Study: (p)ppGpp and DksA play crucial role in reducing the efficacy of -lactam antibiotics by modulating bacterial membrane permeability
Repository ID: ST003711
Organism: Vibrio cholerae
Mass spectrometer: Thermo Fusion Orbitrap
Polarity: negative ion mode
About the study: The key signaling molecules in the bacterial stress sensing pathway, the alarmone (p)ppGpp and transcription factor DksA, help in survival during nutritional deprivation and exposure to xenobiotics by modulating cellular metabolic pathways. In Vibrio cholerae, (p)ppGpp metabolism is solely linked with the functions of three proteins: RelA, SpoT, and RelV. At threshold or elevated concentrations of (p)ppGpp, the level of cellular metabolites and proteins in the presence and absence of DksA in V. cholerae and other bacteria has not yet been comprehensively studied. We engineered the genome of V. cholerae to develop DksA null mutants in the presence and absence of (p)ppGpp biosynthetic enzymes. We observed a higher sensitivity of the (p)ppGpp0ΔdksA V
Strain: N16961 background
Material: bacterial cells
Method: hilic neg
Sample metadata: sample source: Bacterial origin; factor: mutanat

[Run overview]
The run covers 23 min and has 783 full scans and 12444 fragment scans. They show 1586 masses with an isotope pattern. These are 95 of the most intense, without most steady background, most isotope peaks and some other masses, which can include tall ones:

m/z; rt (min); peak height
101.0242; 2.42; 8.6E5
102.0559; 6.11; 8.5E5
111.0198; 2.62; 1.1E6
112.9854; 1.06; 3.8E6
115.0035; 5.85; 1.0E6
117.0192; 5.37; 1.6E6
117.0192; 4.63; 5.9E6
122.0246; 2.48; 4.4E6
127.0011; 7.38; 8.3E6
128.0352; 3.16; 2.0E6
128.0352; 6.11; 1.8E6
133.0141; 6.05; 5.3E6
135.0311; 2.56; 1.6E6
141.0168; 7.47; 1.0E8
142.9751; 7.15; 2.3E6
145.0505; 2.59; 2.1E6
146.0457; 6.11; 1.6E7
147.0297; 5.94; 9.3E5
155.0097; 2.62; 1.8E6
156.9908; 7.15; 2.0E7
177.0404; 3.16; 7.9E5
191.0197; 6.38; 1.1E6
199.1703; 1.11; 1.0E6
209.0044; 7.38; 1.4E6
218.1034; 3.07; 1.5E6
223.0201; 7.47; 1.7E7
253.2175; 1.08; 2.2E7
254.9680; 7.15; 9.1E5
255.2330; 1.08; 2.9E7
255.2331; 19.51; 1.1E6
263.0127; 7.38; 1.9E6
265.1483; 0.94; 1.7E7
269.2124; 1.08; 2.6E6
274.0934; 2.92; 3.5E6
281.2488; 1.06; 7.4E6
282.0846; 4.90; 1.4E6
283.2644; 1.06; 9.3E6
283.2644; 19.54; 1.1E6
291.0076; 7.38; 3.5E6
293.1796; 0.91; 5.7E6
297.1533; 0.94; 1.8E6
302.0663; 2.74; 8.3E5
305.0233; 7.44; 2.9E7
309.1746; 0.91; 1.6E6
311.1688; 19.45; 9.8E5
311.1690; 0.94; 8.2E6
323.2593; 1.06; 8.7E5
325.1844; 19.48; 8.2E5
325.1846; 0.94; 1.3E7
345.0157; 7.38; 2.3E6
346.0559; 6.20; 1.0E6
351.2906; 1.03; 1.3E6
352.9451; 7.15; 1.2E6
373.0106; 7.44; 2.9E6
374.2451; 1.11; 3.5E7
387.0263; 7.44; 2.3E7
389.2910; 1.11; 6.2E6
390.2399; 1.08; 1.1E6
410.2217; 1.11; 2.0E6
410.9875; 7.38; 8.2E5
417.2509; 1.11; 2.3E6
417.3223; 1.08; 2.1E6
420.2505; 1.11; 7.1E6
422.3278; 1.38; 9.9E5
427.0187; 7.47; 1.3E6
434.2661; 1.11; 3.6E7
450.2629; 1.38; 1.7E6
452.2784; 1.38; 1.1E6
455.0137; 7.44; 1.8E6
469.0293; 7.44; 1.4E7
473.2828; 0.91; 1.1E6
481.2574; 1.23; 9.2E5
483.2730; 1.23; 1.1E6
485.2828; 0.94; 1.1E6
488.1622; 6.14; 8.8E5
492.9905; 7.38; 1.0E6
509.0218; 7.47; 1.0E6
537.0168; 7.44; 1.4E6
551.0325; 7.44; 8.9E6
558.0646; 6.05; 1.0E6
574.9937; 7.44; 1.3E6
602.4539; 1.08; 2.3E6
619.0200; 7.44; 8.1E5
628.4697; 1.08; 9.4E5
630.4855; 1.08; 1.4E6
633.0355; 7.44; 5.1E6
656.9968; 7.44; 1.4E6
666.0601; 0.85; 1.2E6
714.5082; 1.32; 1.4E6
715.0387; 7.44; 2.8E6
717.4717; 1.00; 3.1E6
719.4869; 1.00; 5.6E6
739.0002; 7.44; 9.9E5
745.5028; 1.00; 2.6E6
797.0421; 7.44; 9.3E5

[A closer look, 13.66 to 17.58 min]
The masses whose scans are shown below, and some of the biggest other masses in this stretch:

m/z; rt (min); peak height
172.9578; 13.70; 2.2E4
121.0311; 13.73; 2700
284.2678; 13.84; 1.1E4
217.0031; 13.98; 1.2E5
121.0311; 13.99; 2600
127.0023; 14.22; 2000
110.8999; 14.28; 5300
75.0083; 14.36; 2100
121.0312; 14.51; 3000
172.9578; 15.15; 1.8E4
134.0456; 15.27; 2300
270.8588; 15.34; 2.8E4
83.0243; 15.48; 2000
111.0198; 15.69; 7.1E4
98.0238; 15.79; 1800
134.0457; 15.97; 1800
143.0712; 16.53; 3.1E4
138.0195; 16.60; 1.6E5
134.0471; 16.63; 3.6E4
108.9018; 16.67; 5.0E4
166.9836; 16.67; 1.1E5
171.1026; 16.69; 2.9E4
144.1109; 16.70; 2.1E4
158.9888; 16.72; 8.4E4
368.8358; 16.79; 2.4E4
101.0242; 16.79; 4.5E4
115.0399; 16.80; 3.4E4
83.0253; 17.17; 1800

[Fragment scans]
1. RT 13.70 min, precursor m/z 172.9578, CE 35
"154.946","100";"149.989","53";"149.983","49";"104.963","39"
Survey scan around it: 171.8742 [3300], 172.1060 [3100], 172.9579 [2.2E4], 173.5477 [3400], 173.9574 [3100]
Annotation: Likely inorganic or metal-containing ion.

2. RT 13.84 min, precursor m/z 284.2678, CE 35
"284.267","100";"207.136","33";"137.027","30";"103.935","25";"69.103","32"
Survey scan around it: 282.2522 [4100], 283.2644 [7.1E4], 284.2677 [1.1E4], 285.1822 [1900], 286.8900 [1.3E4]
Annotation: Tentative composition C18H35O2-. The selected precursor is its M+1 isotope peak.

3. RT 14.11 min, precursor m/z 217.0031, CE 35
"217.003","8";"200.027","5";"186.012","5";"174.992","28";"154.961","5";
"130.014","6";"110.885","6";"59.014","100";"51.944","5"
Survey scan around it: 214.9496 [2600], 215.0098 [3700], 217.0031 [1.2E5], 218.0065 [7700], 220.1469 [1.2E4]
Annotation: Precursor loses C2H2O to 174.992. Ranked ion formulas (unconfirmed): C4H11O6P2-, score 0.09. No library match.

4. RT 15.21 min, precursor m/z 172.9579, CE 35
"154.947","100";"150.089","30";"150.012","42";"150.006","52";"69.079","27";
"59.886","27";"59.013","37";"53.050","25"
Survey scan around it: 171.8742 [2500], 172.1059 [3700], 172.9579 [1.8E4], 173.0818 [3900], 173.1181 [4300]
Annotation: Precursor loses H2O to 154.947. No confident formula. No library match.

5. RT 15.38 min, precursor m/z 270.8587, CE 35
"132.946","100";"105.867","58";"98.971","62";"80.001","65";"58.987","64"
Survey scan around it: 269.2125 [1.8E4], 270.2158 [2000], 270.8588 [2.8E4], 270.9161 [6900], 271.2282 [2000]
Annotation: Likely inorganic or metal-containing ion.

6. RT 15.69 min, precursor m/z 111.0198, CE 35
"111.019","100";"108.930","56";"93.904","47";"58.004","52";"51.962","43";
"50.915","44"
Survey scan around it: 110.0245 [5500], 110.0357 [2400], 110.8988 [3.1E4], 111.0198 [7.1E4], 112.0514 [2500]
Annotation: Likely inorganic or metal-containing ion.

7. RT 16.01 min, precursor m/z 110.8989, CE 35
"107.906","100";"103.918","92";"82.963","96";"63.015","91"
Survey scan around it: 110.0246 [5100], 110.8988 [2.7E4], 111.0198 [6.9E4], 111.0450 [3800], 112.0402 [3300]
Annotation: Likely inorganic or metal-containing ion. The spectrum may be mixed.

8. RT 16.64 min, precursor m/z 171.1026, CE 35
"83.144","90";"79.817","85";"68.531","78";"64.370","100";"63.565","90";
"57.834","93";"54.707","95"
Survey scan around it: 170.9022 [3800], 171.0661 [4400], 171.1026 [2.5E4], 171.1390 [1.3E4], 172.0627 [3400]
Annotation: Tentative composition C9H15O3-. A better scan would help confirm this. Much of the strong signal is not assigned to this ion. The spectrum may be mixed.

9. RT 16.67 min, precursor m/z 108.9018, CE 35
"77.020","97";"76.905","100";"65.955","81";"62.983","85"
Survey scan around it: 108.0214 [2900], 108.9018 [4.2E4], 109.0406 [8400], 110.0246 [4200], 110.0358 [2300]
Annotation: Likely inorganic or metal-containing ion.

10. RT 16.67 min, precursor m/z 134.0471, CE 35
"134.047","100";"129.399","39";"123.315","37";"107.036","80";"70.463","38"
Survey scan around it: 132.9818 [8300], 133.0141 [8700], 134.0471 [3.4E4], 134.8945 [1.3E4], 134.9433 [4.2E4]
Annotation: Composition C5H4N5-; not identified further. A better scan would help confirm this.

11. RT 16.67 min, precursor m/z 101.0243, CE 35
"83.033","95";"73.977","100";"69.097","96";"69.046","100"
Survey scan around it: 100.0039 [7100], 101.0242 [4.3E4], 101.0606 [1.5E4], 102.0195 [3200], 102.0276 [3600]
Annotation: Composition C4H5O3-; not identified further. A better scan would help confirm this. Much of the strong signal is not assigned to this ion.

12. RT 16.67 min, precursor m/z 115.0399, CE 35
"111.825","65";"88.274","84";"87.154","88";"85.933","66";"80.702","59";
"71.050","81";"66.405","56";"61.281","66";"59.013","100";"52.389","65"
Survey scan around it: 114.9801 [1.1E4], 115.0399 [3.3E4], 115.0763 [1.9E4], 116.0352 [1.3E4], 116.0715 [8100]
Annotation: Tentative composition C5H7O3-. Much of the strong signal is not assigned to this ion. The spectrum may be mixed.

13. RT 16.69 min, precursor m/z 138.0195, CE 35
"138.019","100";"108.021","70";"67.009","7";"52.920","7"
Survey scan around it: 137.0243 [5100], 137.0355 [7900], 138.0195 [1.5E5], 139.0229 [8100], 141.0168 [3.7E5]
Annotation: Ion C6H4NO3-, likely [M-H]- of C6H5NO3; structure open.

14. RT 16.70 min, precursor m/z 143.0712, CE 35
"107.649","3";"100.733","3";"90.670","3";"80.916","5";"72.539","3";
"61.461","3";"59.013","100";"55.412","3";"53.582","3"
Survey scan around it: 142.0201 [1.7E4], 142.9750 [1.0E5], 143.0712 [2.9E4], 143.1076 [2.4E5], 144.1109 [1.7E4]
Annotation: Ion C7H11O3-, likely [M-H]- of C7H12O3; structure open. The spectrum may be mixed.
Peak assignments:
  59.013 C2H3O2- (loss of C5H8O)

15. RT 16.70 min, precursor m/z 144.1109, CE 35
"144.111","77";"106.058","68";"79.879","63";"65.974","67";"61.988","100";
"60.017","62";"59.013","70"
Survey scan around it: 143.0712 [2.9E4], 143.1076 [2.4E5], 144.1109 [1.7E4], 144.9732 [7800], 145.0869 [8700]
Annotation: Tentative composition C8H15O2-. The selected precursor is its M+1 isotope peak.

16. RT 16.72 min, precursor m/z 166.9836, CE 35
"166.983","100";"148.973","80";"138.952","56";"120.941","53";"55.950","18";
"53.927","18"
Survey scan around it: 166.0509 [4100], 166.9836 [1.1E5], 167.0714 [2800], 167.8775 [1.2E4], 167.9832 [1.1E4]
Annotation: Likely inorganic or metal-containing ion.

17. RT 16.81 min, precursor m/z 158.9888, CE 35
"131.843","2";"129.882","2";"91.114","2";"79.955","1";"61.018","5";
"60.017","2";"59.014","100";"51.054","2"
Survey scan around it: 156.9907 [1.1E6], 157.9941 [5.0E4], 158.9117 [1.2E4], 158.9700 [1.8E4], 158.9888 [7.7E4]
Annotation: Ranked ion formulas (unconfirmed): C3H8ClO3S-, score 0.09. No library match.

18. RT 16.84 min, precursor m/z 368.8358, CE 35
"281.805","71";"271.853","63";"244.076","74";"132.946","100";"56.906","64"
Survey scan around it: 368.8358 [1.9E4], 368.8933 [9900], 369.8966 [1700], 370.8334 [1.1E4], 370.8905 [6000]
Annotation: Likely inorganic or metal-containing ion.

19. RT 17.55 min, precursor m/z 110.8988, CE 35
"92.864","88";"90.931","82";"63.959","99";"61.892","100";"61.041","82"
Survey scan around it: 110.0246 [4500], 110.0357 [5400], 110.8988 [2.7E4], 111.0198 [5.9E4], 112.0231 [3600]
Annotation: Likely inorganic or metal-containing ion. The spectrum may be mixed.

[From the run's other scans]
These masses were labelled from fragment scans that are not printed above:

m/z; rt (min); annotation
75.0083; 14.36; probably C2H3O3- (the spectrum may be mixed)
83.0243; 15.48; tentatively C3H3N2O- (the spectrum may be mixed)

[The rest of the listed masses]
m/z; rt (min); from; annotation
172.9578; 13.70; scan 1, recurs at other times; probably an inorganic or metal-containing ion (perhaps background, or a peak's tail)
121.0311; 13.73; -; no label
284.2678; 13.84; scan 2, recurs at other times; perhaps an isotope peak of C18H35O2- (perhaps background, or a peak's tail)
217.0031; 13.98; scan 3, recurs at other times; no label (perhaps background, or a peak's tail)
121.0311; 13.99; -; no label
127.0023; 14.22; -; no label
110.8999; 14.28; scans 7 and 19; probably an inorganic or metal-containing ion
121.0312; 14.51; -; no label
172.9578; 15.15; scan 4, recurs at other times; no label (perhaps background, or a peak's tail)
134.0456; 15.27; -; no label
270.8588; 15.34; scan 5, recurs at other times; probably an inorganic or metal-containing ion (perhaps background, or a peak's tail)
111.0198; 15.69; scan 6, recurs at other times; probably an inorganic or metal-containing ion (perhaps background, or a peak's tail)
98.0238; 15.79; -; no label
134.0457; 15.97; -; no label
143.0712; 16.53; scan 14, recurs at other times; probably C7H12O3 [M-H]- (the spectrum may be mixed) (perhaps background, or a peak's tail)
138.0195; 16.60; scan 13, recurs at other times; probably C6H5NO3 [M-H]- (perhaps background, or a peak's tail)
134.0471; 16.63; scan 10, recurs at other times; probably C5H4N5- (perhaps background, or a peak's tail)
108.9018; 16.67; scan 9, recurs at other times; probably an inorganic or metal-containing ion (perhaps background, or a peak's tail)
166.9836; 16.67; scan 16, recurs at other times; probably an inorganic or metal-containing ion (perhaps background, or a peak's tail)
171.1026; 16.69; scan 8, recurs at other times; tentatively C9H15O3- (the spectrum may be mixed) (perhaps background, or a peak's tail)
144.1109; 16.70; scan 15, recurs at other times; perhaps an isotope peak of C8H15O2- (perhaps background, or a peak's tail)
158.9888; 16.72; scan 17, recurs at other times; no label (perhaps background, or a peak's tail)
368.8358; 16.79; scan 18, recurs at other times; probably an inorganic or metal-containing ion (perhaps background, or a peak's tail)
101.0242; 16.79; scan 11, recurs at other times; probably C4H5O3- (the spectrum may be mixed) (perhaps background, or a peak's tail)
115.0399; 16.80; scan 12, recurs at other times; tentatively C5H7O3- (the spectrum may be mixed) (perhaps background, or a peak's tail)
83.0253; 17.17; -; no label